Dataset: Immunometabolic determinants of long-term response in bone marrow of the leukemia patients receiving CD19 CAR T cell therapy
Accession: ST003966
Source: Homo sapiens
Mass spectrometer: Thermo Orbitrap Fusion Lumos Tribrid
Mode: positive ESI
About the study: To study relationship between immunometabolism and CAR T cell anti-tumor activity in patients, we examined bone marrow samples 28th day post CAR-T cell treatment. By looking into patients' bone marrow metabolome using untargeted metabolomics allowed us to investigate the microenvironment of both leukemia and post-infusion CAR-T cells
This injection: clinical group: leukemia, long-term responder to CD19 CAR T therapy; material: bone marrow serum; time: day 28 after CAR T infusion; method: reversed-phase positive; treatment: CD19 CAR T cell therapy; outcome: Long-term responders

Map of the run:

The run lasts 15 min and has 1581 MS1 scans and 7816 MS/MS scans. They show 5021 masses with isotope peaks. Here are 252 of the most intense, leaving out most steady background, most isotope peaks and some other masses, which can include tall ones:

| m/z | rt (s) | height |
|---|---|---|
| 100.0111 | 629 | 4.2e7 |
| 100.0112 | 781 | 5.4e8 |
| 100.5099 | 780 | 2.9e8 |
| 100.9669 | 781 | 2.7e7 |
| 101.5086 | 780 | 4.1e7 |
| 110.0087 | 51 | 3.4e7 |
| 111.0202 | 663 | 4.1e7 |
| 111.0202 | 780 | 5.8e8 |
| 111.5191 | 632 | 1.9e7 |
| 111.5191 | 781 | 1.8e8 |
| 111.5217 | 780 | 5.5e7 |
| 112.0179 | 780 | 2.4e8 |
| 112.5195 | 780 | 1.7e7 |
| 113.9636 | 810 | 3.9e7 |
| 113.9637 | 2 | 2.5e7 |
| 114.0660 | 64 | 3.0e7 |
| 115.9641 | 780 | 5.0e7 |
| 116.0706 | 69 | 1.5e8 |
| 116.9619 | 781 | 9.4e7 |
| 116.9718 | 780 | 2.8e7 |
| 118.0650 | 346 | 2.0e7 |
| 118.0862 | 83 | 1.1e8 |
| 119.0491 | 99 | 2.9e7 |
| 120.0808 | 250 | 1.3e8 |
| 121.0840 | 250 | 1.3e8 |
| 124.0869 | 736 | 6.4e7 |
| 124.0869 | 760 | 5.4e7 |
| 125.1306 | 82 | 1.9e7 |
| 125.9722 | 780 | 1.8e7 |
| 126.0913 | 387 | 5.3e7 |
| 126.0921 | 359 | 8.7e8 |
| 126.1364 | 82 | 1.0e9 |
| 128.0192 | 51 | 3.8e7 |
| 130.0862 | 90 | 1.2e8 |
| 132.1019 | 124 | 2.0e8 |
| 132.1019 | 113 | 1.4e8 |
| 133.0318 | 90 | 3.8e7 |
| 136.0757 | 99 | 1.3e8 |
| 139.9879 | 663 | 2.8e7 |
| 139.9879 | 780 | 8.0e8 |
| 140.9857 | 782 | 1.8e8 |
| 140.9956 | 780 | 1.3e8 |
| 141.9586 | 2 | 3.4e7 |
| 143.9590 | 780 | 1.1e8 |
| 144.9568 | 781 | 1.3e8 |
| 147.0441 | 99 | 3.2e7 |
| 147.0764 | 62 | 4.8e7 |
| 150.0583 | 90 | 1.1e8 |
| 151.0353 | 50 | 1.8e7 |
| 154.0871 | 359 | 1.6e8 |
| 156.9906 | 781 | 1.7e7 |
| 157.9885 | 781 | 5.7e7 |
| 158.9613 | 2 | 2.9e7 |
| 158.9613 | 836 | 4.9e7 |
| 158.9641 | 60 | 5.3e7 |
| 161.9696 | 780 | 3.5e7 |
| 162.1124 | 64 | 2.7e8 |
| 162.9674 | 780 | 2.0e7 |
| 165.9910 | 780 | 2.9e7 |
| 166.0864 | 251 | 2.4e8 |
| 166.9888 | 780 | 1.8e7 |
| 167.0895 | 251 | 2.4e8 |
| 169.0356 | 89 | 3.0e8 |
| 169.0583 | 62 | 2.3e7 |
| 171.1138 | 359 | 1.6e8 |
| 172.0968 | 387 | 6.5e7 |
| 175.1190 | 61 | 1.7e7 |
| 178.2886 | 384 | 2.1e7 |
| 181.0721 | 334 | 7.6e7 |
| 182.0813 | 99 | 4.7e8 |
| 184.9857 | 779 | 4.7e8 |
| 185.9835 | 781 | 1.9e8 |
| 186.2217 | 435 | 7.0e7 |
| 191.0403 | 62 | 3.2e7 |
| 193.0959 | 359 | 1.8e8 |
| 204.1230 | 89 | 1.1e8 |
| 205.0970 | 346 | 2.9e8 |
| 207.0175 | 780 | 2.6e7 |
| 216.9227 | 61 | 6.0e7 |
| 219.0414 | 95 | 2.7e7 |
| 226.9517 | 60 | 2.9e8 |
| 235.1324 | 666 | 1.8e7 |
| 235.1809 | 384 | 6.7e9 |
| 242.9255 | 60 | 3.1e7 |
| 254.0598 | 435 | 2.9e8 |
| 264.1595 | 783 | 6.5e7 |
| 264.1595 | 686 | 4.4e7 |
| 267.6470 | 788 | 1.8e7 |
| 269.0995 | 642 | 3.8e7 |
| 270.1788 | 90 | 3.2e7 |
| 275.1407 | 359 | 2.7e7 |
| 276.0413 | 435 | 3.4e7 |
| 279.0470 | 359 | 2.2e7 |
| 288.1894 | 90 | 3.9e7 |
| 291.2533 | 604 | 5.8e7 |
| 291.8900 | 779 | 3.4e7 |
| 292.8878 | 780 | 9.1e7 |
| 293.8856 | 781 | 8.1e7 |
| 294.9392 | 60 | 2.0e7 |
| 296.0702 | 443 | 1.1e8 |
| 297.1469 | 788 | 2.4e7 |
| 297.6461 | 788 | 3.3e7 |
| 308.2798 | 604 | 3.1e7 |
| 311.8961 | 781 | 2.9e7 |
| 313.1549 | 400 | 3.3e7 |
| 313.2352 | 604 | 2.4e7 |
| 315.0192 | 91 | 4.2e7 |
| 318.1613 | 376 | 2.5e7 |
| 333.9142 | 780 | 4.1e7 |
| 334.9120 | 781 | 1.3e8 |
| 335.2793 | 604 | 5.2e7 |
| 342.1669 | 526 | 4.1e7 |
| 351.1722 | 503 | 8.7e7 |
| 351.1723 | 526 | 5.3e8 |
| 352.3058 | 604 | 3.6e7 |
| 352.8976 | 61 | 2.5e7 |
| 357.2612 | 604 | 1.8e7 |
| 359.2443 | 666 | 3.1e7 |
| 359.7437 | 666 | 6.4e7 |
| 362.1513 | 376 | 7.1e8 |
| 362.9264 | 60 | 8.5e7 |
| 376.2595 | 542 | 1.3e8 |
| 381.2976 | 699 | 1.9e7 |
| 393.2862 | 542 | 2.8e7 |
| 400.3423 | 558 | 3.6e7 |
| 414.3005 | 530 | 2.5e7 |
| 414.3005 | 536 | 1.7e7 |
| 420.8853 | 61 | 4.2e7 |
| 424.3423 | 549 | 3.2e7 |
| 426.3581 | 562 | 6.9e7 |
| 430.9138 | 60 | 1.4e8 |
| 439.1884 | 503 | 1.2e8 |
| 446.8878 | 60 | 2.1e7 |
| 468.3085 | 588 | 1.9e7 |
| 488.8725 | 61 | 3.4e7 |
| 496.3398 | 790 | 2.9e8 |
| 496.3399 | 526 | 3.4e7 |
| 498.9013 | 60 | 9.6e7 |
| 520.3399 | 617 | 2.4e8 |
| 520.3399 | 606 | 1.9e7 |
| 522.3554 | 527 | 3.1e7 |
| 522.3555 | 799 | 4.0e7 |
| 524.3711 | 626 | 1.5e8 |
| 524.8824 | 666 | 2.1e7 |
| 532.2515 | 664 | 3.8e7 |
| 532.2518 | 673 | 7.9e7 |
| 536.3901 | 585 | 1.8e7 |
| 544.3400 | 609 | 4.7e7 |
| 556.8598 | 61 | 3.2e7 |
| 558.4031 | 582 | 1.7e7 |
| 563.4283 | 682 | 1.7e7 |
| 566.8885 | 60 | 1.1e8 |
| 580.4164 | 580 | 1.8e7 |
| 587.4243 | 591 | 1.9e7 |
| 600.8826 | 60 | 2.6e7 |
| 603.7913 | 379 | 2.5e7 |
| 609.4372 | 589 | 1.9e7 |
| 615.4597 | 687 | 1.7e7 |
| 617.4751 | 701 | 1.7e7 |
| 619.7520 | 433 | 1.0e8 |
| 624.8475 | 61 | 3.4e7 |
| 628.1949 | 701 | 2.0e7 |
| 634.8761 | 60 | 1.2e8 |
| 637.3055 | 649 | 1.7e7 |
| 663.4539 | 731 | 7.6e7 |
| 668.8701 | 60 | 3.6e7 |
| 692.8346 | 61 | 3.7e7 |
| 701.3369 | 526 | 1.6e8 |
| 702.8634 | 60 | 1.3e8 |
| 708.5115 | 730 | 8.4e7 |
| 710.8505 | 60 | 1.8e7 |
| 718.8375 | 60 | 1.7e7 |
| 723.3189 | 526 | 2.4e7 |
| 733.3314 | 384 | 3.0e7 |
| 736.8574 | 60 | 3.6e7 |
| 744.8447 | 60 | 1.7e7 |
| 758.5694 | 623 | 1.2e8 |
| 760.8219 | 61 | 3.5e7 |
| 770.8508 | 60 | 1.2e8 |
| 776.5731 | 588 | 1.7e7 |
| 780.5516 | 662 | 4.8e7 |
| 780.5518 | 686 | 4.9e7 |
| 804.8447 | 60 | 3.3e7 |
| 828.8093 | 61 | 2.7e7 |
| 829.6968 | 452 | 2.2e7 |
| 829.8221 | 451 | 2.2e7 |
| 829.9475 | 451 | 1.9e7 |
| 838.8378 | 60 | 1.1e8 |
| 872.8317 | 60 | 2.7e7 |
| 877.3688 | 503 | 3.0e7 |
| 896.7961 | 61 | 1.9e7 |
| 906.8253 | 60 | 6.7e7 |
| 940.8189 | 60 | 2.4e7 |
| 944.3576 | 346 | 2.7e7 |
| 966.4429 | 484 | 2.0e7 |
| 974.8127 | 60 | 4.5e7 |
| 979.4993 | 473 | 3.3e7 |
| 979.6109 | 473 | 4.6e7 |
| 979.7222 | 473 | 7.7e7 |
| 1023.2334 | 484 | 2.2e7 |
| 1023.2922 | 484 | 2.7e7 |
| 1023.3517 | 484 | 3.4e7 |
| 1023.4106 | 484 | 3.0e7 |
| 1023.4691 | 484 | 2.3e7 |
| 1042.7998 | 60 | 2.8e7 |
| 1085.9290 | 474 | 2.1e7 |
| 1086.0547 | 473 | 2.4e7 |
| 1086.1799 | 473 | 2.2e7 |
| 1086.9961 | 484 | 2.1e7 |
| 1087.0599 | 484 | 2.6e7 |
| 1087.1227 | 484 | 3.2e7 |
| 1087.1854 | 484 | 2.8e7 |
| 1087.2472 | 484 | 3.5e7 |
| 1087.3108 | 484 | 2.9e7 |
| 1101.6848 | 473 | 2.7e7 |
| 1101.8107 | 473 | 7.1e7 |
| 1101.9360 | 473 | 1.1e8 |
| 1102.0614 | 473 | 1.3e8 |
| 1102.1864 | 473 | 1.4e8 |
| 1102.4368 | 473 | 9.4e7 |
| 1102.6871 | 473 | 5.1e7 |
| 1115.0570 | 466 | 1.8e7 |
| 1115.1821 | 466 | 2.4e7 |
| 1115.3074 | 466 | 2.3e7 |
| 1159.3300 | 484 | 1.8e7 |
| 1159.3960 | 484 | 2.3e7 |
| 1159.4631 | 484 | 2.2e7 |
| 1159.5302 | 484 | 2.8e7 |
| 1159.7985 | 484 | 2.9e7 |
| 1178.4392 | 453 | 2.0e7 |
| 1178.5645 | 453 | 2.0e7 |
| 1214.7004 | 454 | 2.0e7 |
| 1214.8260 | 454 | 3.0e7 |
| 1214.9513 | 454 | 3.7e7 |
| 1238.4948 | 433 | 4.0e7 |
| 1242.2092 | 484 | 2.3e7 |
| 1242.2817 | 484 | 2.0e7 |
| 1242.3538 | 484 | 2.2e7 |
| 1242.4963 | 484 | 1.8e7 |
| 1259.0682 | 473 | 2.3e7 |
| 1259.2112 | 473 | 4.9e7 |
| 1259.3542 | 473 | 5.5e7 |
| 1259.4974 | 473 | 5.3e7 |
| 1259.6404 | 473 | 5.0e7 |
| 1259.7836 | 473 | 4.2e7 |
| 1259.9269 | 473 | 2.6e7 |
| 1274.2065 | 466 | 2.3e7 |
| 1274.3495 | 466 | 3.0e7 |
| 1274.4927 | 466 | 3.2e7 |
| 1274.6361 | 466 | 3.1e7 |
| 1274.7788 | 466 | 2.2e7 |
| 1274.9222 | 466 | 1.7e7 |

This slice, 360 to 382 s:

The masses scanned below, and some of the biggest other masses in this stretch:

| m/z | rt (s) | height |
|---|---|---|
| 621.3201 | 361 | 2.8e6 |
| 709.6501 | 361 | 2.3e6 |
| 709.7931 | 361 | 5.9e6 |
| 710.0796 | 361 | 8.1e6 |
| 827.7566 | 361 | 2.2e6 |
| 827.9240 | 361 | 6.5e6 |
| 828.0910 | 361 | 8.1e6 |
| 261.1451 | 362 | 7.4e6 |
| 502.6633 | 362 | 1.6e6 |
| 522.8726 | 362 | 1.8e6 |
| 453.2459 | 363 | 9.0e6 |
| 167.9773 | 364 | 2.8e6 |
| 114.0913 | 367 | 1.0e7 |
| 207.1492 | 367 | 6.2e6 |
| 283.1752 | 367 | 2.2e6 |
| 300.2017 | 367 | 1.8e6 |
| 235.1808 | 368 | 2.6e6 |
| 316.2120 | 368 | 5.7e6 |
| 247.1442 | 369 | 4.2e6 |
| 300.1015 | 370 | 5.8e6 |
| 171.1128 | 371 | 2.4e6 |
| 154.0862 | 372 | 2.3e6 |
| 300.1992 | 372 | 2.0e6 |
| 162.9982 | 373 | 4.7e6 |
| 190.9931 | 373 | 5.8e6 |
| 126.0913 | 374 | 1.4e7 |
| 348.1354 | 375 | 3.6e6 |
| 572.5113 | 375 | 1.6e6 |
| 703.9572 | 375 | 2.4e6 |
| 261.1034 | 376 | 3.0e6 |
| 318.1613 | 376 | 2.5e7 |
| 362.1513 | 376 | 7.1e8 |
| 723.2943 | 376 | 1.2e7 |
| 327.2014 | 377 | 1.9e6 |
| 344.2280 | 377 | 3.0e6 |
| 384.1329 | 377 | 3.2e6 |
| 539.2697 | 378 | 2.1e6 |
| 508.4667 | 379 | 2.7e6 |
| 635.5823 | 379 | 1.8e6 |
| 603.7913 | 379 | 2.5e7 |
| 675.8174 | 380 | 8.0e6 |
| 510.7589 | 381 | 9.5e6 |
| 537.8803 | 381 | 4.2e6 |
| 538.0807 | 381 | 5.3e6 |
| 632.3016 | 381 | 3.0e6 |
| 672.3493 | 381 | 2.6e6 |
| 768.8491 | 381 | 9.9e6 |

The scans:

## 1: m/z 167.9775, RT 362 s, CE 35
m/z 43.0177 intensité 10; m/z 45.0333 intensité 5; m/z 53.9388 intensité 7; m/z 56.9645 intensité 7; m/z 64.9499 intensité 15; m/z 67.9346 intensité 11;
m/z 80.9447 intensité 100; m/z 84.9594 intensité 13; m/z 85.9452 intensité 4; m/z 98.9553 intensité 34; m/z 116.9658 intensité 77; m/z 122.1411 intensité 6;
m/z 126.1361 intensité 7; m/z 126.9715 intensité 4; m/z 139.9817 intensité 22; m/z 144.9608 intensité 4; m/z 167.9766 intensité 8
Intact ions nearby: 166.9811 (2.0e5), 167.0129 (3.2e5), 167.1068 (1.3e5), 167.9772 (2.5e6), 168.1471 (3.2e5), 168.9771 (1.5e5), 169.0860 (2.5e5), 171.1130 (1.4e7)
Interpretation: Reads as inorganic or metal-containing ion. (p = 0.80)

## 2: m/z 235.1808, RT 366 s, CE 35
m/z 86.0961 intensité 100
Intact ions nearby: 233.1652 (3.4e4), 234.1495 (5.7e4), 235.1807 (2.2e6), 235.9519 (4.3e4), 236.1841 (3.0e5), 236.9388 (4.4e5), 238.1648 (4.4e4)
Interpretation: C14H23N2O+; most likely C14H22N2O as [M+H]+. No structure assigned. (p = 0.99).
Peaks:
- m/z 86.0961 C5H12N+

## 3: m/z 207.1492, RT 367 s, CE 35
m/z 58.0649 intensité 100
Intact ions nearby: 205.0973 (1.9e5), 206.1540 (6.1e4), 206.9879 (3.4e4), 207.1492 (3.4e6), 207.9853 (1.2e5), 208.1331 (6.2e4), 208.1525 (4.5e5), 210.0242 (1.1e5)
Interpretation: C12H19N2O+; most likely C12H18N2O as [M+H]+. No structure assigned. (p = 0.99).
Peaks:
- m/z 58.0649 C3H8N+
Possible structures for C12H18N2O [M+H]+ (probability):
- Norlidocaine, CCNCC(=O)Nc1c(C)cccc1C: 0.26
- 2-amino-2',6'-butyroxylidide, CCC(N)C(=O)Nc1c(C)cccc1C: 0.03
- none of these: 0.71

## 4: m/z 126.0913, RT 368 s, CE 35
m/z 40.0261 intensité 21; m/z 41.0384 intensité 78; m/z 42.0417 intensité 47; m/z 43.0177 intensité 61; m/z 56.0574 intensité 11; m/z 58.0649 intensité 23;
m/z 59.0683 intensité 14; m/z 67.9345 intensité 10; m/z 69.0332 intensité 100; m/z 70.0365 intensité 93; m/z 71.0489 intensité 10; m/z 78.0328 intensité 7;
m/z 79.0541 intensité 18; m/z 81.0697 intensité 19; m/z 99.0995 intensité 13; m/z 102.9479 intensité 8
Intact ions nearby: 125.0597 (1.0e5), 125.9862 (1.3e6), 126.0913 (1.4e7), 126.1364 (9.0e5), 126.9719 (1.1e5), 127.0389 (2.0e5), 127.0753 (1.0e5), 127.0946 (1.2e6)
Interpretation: Ion formula C7H12NO+; adduct and structure open. Possibly formed in the source. (p = 0.98).
Peaks:
- m/z 41.0384 C3H5+ (C4H7NO lost)
- m/z 43.0177 C2H3O+ (C5H9N lost)
- m/z 58.0649 C3H8N+ (C4H4O lost)
- m/z 69.0332 C4H5O+ (C3H7N lost)
- m/z 71.0489 C4H7O+ (C3H5N lost)
- m/z 78.0328 C5H4N+
- m/z 79.0541 C6H7+ (CH5NO lost)
- m/z 81.0697 C6H9+ (CH3NO lost)

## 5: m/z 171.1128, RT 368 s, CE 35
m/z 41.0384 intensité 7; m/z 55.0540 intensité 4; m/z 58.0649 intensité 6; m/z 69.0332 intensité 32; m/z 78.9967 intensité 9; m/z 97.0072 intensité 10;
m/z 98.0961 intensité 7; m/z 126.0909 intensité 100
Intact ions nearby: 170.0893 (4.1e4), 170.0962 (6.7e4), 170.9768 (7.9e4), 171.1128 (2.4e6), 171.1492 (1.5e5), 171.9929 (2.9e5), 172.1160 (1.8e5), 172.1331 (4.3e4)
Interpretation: Level 2: Levetiracetam | C8H14N2O2 | [M+H]+ | CCC(C(N)=O)N1CCCC1=O. Compound class: Organic acids and derivatives / Carboxylic acids and derivatives.
Peaks:
- m/z 41.0384 C3H5+
- m/z 55.0540 C4H7+
- m/z 58.0649 C3H8N+
- m/z 69.0332 C4H5O+
- m/z 98.0961 C6H12N+ (C2H3NO2 lost)
- m/z 126.0909 C7H12NO+ (CH3NO lost)

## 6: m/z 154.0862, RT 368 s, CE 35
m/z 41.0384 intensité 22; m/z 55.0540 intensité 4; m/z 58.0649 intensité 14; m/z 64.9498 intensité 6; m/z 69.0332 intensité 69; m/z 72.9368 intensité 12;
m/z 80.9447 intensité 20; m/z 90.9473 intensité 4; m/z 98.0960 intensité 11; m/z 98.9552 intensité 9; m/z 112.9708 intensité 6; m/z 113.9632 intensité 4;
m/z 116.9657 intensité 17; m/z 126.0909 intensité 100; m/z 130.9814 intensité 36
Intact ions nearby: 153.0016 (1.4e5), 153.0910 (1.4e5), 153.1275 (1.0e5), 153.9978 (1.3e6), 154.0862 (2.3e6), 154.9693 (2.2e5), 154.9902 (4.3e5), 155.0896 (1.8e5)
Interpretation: Ion formula C8H12NO2+; adduct and structure open. (p = 1.00). Class: Carboxylic acids and derivatives.
Peaks:
- m/z 41.0384 C3H5+
- m/z 55.0540 C4H7+ (C4H5NO2 lost)
- m/z 58.0649 C3H8N+ (C5H4O2 lost)
- m/z 69.0332 C4H5O+ (C4H7NO lost)
- m/z 98.0960 C6H12N+ (C2O2 lost)
- m/z 126.0909 C7H12NO+ (CO lost)

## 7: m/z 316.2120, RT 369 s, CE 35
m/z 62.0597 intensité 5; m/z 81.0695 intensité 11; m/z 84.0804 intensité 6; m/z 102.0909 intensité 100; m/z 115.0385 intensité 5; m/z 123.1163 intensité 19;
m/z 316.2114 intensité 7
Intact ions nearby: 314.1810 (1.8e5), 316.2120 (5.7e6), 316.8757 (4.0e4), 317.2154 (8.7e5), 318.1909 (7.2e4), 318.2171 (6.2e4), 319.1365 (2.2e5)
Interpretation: C16H30NO5+; most likely C16H29NO5 as [M+H]+. No structure assigned. (p = 0.90). Class: Fatty Acyls.
Peaks:
- m/z 62.0597 C2H8NO+
- m/z 81.0695 C6H9+
- m/z 84.0804 C5H10N+
- m/z 102.0909 C5H12NO+
- m/z 115.0385 C5H7O3+
- m/z 123.1163 C9H15+
- m/z 316.2114 C16H30NO5+ precursor
Possible structures for C16H29NO5 [M+H]+ (probability):
- COC(=O)CCC(=O)OCCN1C(C)(C)CC(O)CC1(C)C: 0.06
- CC1(C)CC(OC(=O)CCCC(=O)O)CC(C)(C)N1CCO (in silico): 0.03
- COC(=O)CCC(=O)OC1CC(C)(C)N(CCO)C(C)(C)C1 (in silico): 0.03
- none of these: 0.88

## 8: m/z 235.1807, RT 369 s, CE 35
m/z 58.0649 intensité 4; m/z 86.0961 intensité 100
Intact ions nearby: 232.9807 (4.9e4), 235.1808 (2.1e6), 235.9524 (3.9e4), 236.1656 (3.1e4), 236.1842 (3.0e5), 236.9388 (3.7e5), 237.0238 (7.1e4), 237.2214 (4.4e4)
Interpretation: C14H23N2O+; most likely C14H22N2O as [M+H]+. No structure assigned. (p = 0.99).
Peaks:
- m/z 58.0649 C3H8N+
- m/z 86.0961 C5H12N+

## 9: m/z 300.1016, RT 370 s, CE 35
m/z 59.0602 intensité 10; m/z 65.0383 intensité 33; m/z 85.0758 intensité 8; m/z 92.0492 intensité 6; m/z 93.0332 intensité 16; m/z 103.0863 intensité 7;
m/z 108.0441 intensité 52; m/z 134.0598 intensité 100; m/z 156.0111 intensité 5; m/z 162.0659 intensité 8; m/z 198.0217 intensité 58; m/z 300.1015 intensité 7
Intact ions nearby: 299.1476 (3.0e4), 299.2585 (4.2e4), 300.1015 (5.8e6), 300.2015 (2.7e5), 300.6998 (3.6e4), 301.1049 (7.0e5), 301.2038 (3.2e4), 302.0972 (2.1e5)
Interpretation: C12H18N3O4S+; most likely C12H17N3O4S as [M+H]+. No structure assigned. (p = 0.91). Class: Benzene and substituted derivatives.
Peaks:
- m/z 59.0602 C2H7N2+
- m/z 65.0383 C5H5+
- m/z 85.0758 C4H9N2+
- m/z 92.0492 C6H6N+
- m/z 93.0332 C6H5O+
- m/z 103.0863 C4H11N2O+
- m/z 108.0441 C6H6NO+
- m/z 134.0598 C8H8NO+
- m/z 156.0111 C6H6NO2S+
- m/z 162.0659 C8H8N3O+
- m/z 198.0217 C8H8NO3S+
- m/z 300.1015 C12H18N3O4S+ precursor

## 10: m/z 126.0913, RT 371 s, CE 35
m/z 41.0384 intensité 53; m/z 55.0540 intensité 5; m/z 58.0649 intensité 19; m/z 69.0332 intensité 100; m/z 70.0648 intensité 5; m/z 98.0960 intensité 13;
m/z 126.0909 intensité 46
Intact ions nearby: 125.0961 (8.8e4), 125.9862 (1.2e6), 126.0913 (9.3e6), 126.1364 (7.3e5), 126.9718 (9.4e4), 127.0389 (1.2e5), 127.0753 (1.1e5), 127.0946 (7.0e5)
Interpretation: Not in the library, but it fragments like N-Vinyl-2-pyrrolidone (C=CN1CCCC1=O) offset by +14.0157 = +CH2. Likely C7H11NO, observed as [M+H]+. Likely change: one more CH2 (methylated form or homolog).
Peaks:
- m/z 41.0384 C3H5+ (C4H7NO lost)
- m/z 55.0540 C4H7+ (C3H5NO lost)
- m/z 58.0649 C3H8N+ (C4H4O lost)
- m/z 69.0332 C4H5O+ (C3H7N lost)
- m/z 70.0648 C4H8N+ (C3H4O lost)
- m/z 98.0960 C6H12N+ (CO lost)
- m/z 126.0909 C7H12NO+ precursor

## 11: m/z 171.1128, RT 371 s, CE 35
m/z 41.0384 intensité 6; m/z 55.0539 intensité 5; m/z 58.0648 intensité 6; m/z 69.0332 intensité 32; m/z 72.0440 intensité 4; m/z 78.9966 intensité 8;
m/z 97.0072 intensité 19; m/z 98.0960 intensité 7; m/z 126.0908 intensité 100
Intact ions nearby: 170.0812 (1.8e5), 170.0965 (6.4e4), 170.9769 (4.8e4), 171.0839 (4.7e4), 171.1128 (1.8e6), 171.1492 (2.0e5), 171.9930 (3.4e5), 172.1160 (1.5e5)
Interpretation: [M+H]+ of C8H14N2O2. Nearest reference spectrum Levetiracetam, CCC(C(N)=O)N1CCCC1=O; the fit is partial, so an isomer is as likely. (Organic acids and derivatives / Carboxylic acids and derivatives).
Peaks:
- m/z 41.0384 C3H5+
- m/z 55.0539 C4H7+
- m/z 58.0648 C3H8N+
- m/z 69.0332 C4H5O+
- m/z 98.0960 C6H12N+ (C2H3NO2 lost)
- m/z 126.0908 C7H12NO+ (CH3NO lost)

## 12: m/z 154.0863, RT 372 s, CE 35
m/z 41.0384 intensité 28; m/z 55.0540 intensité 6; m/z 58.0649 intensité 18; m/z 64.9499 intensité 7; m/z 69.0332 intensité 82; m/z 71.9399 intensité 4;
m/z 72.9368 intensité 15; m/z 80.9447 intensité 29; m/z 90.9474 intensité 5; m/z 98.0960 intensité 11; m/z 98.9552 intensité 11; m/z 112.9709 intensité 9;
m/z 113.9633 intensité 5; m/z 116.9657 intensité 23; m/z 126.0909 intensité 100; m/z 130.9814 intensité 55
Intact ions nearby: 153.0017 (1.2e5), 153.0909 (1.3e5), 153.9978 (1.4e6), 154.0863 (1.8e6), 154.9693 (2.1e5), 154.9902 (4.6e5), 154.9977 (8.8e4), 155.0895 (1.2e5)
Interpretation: Ion formula C8H12NO2+; adduct and structure open. (p = 1.00). Class: Carboxylic acids and derivatives.
Peaks:
- m/z 41.0384 C3H5+
- m/z 55.0540 C4H7+ (C4H5NO2 lost)
- m/z 58.0649 C3H8N+ (C5H4O2 lost)
- m/z 69.0332 C4H5O+ (C4H7NO lost)
- m/z 98.0960 C6H12N+ (C2O2 lost)
- m/z 126.0909 C7H12NO+ (CO lost)

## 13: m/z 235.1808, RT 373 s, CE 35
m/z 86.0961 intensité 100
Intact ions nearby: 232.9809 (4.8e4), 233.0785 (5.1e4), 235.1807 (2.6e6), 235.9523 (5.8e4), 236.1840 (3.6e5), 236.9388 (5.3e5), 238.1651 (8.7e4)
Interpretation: C14H23N2O+; most likely C14H22N2O as [M+H]+. No structure assigned. (p = 0.99).
Peaks:
- m/z 86.0961 C5H12N+

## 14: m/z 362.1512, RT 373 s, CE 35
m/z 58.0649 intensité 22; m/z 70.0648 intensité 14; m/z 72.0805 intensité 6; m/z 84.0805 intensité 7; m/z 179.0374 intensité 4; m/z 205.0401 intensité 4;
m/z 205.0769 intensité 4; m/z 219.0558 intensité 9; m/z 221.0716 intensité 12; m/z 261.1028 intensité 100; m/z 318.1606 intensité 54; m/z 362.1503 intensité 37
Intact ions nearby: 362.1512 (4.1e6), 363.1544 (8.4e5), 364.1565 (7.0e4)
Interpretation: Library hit: Levofloxacin; C18H20FN3O4; [M+H]+; CC1COc2c(N3CCN(C)CC3)c(F)cc3c(=O)c(C(=O)O)cn1c23. Belongs to Organoheterocyclic compounds / Quinolines and derivatives.
Peaks:
- m/z 58.0649 C3H8N+
- m/z 70.0648 C4H8N+
- m/z 72.0805 C4H10N+
- m/z 84.0805 C5H10N+
- m/z 205.0401 C10H6FN2O2+
- m/z 205.0769 C11H10FN2O+
- m/z 219.0558 C11H8FN2O2+
- m/z 221.0716 C11H10FN2O2+
- m/z 261.1028 C14H14FN2O2+
- m/z 318.1606 C17H21FN3O2+ (CO2 lost)
- m/z 362.1503 C18H21FN3O4+ precursor

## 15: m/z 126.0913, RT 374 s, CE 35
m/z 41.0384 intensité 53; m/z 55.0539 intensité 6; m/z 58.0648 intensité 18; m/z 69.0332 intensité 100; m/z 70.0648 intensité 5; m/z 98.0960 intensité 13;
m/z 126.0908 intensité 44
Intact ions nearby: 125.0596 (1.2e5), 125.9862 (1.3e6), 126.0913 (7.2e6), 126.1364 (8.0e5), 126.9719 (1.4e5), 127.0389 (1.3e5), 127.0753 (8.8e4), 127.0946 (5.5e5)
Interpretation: Ion formula C7H12NO+; adduct and structure open. Possibly formed in the source. (p = 1.00).
Peaks:
- m/z 41.0384 C3H5+ (C4H7NO lost)
- m/z 55.0539 C4H7+ (C3H5NO lost)
- m/z 58.0648 C3H8N+ (C4H4O lost)
- m/z 69.0332 C4H5O+ (C3H7N lost)
- m/z 70.0648 C4H8N+ (C3H4O lost)
- m/z 98.0960 C6H12N+ (CO lost)
- m/z 126.0908 C7H12NO+ precursor

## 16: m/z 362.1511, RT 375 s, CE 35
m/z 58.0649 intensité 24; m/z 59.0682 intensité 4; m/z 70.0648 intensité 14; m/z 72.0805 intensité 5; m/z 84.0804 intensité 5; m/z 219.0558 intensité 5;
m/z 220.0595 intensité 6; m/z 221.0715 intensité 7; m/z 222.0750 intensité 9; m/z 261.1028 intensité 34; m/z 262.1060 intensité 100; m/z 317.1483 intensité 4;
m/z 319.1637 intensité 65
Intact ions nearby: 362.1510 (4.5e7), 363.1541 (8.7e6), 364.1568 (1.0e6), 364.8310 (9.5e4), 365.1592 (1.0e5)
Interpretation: [M+H]+ of C18H20FN3O4: Levofloxacin, CC1COc2c(N3CCN(C)CC3)c(F)cc3c(=O)c(C(=O)O)cn1c23, or an isomer much like it. (p = 0.97). Class: Quinolines and derivatives.
Peaks:
- m/z 58.0649 C3H8N+
- m/z 70.0648 C4H8N+
- m/z 72.0805 C4H10N+
- m/z 84.0804 C5H10N+
- m/z 219.0558 C11H8FN2O2+
- m/z 220.0595 C11H10NO4+
- m/z 221.0715 C11H10FN2O2+
- m/z 222.0750 C11H12NO4+
- m/z 261.1028 C14H14FN2O2+
- m/z 262.1060 C14H16NO4+
- m/z 317.1483 C17H21N2O4+ (CFN lost)
Possible structures for C18H20FN3O4 [M+H]+ (probability):
- Levofloxacin, CC1COc2c(N3CCN(C)CC3)c(F)cc3c(=O)c(C(=O)O)cn1c23: 0.36
- CC1COc2c(N3CCN(C)CC3)c(F)cn3c(=O)c(C(=O)O)cc1c23: 0.03
- none of these: 0.61

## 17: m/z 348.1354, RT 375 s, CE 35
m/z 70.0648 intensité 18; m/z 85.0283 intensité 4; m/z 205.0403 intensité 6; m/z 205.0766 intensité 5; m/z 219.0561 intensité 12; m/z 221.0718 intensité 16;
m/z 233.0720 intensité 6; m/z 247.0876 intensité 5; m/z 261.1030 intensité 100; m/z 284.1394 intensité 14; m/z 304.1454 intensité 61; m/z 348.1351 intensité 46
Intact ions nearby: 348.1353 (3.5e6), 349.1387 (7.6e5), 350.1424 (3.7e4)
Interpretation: [M+H]+ of C17H18FN3O4; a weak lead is Ofloxacin impurity e, CC1COc2c(N3CCNCC3)c(F)cc3c(=O)c(C(=O)O)cn1c23 or something close to it. (p = 0.53). Class: Quinolines and derivatives.
Peaks:
- m/z 70.0648 C4H8N+
- m/z 85.0283 C4H5O2+
- m/z 205.0403 C10H6FN2O2+
- m/z 205.0766 C11H10FN2O+
- m/z 219.0561 C11H8FN2O2+
- m/z 221.0718 C11H10FN2O2+
- m/z 233.0720 C12H10FN2O2+
- m/z 247.0876 C13H12FN2O2+
- m/z 261.1030 C14H14FN2O2+ (C3H5NO2 lost)
- m/z 304.1454 C16H19FN3O2+ (CO2 lost)
- m/z 348.1351 C17H19FN3O4+ precursor
Possible structures for C17H18FN3O4 [M+H]+ (probability):
- Ofloxacin impurity e, CC1COc2c(N3CCNCC3)c(F)cc3c(=O)c(C(=O)O)cn1c23: 0.44
- none of these: 0.56

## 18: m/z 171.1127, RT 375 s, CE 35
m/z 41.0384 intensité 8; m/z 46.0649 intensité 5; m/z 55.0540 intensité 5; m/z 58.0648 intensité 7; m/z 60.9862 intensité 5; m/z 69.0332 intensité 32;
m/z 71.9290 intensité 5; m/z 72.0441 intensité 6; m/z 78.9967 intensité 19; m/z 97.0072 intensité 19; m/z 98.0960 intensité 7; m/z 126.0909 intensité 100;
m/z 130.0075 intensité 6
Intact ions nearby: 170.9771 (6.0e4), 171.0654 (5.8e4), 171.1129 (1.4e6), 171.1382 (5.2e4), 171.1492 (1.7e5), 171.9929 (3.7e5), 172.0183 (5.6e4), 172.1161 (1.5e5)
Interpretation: Tentative: Levetiracetam (C8H14N2O2, [M+H]+), CCC(C(N)=O)N1CCCC1=O, or a close isomer. Compound class: Organic acids and derivatives > Carboxylic acids and derivatives.
Peaks:
- m/z 41.0384 C3H5+
- m/z 55.0540 C4H7+
- m/z 58.0648 C3H8N+
- m/z 69.0332 C4H5O+
- m/z 98.0960 C6H12N+ (C2H3NO2 lost)
- m/z 126.0909 C7H12NO+ (CH3NO lost)

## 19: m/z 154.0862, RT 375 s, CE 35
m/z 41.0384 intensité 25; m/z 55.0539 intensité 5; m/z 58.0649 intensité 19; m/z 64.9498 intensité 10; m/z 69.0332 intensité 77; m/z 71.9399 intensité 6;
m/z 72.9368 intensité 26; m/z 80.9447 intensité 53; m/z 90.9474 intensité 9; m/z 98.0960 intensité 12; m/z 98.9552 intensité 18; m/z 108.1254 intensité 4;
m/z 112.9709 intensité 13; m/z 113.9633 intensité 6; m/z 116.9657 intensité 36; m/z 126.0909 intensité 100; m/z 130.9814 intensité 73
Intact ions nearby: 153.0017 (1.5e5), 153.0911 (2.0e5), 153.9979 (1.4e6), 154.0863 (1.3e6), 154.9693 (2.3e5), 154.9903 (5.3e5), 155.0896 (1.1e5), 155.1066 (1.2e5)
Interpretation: Ion formula C8H12NO2+; adduct and structure open. (p = 1.00). Class: Carboxylic acids and derivatives.
Peaks:
- m/z 41.0384 C3H5+
- m/z 55.0539 C4H7+ (C4H5NO2 lost)
- m/z 58.0649 C3H8N+ (C5H4O2 lost)
- m/z 69.0332 C4H5O+ (C4H7NO lost)
- m/z 98.0960 C6H12N+ (C2O2 lost)
- m/z 126.0909 C7H12NO+ (CO lost)

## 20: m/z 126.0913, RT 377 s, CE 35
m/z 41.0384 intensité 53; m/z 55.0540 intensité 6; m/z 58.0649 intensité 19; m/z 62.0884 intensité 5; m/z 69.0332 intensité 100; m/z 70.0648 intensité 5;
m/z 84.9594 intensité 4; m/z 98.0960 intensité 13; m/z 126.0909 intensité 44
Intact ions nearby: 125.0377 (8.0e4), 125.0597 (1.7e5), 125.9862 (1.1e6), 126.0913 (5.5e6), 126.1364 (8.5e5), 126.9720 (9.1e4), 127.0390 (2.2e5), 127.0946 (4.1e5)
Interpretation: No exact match. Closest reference: N-Vinyl-2-pyrrolidone, C=CN1CCCC1=O ([M+H]+ 112.0757), shifted by +14.0157 (+CH2). That gives C7H11NO ([M+H]+). Reads as one more CH2 (methylated form or homolog). Treat the relationship as a lead only.
Peaks:
- m/z 41.0384 C3H5+ (C4H7NO lost)
- m/z 55.0540 C4H7+ (C3H5NO lost)
- m/z 58.0649 C3H8N+ (C4H4O lost)
- m/z 69.0332 C4H5O+ (C3H7N lost)
- m/z 70.0648 C4H8N+ (C3H4O lost)
- m/z 98.0960 C6H12N+ (CO lost)
- m/z 126.0909 C7H12NO+ precursor

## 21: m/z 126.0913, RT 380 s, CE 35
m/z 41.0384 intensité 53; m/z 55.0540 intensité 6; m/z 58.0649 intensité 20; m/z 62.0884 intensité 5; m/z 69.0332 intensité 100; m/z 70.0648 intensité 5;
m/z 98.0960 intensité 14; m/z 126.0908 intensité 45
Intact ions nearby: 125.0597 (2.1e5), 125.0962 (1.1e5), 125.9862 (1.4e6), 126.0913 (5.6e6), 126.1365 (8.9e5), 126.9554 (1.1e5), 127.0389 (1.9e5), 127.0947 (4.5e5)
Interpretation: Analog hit: N-Vinyl-2-pyrrolidone | C=CN1CCCC1=O | [M+H]+ | delta +14.0157 | +CH2. So [M+H]+ of C7H11NO. Probably one more CH2 (methylated form or homolog); the site is not known. The formula is firmer than the structure.
Peaks:
- m/z 41.0384 C3H5+ (C4H7NO lost)
- m/z 55.0540 C4H7+ (C3H5NO lost)
- m/z 58.0649 C3H8N+ (C4H4O lost)
- m/z 69.0332 C4H5O+ (C3H7N lost)
- m/z 70.0648 C4H8N+ (C3H4O lost)
- m/z 98.0960 C6H12N+ (CO lost)
- m/z 126.0908 C7H12NO+ precursor

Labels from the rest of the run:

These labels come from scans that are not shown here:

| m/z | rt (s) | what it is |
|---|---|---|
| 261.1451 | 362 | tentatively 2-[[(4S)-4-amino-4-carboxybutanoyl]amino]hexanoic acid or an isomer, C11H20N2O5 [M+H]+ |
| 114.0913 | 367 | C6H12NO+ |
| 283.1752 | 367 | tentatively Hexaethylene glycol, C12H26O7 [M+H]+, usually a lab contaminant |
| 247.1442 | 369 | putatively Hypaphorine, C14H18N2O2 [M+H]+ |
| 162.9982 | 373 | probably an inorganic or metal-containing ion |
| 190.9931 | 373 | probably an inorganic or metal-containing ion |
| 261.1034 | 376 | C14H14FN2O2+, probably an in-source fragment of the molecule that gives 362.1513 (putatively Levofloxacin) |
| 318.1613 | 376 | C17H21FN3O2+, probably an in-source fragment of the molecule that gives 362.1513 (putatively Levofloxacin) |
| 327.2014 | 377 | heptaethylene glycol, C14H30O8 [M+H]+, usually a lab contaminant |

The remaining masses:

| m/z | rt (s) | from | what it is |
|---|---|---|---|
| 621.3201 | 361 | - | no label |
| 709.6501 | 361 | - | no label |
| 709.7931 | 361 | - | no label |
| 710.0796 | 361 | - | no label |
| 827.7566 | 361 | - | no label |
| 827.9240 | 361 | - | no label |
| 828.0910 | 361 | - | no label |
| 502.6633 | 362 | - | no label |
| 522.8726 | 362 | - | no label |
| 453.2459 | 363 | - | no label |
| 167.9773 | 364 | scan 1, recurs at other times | probably an inorganic or metal-containing ion (perhaps background, or a peak's tail) |
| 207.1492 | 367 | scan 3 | probably C12H18N2O [M+H]+ |
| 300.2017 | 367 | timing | probably [M+NH4]+ of the molecule that gives 283.1752 (tentatively Hexaethylene glycol), usually a lab contaminant |
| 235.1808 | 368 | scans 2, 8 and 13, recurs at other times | probably C14H22N2O [M+H]+ (perhaps background, or a peak's tail) |
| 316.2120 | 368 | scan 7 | probably C16H29NO5 [M+H]+ |
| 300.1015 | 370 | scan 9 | probably C12H17N3O4S [M+H]+ |
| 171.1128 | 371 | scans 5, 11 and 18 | putatively Levetiracetam, C8H14N2O2 [M+H]+ |
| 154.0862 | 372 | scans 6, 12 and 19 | C8H12NO2+ |
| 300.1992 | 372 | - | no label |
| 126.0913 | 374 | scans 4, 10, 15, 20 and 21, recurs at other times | probably C7H11NO [M+H]+ (perhaps background, or a peak's tail) |
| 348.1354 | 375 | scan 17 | tentatively Ofloxacin impurity e or an isomer, C17H18FN3O4 [M+H]+ |
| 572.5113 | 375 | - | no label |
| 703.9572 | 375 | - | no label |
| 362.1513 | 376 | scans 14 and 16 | putatively Levofloxacin, C18H20FN3O4 [M+H]+ |
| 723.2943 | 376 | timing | probably [2M+H]+ of the molecule that gives 362.1513 (putatively Levofloxacin) |
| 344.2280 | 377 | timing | probably [M+NH4]+ of the molecule that gives 327.2014 (heptaethylene glycol), usually a lab contaminant |
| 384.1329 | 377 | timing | probably [M+Na]+ of the molecule that gives 362.1513 (putatively Levofloxacin) |
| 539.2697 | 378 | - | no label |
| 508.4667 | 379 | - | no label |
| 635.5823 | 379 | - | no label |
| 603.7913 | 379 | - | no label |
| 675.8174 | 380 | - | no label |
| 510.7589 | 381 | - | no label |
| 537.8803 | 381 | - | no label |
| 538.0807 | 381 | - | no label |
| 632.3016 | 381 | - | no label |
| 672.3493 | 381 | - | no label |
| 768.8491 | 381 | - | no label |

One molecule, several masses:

- At 367 s, 2 masses probably come from one molecule, tentatively Hexaethylene glycol (C12H26O7), usually a lab contaminant: 283.1752 [M+H]+ and 300.2017 [M+NH4]+.
- At 376 s, 5 masses probably come from one molecule, putatively Levofloxacin (C18H20FN3O4): 362.1513 [M+H]+, 384.1329 [M+Na]+, 723.2943 [2M+H]+, 261.1034 fragment and 318.1613 fragment.
- At 377 s, 2 masses probably come from one molecule, heptaethylene glycol (C14H30O8), usually a lab contaminant: 327.2014 [M+H]+ and 344.2280 [M+NH4]+.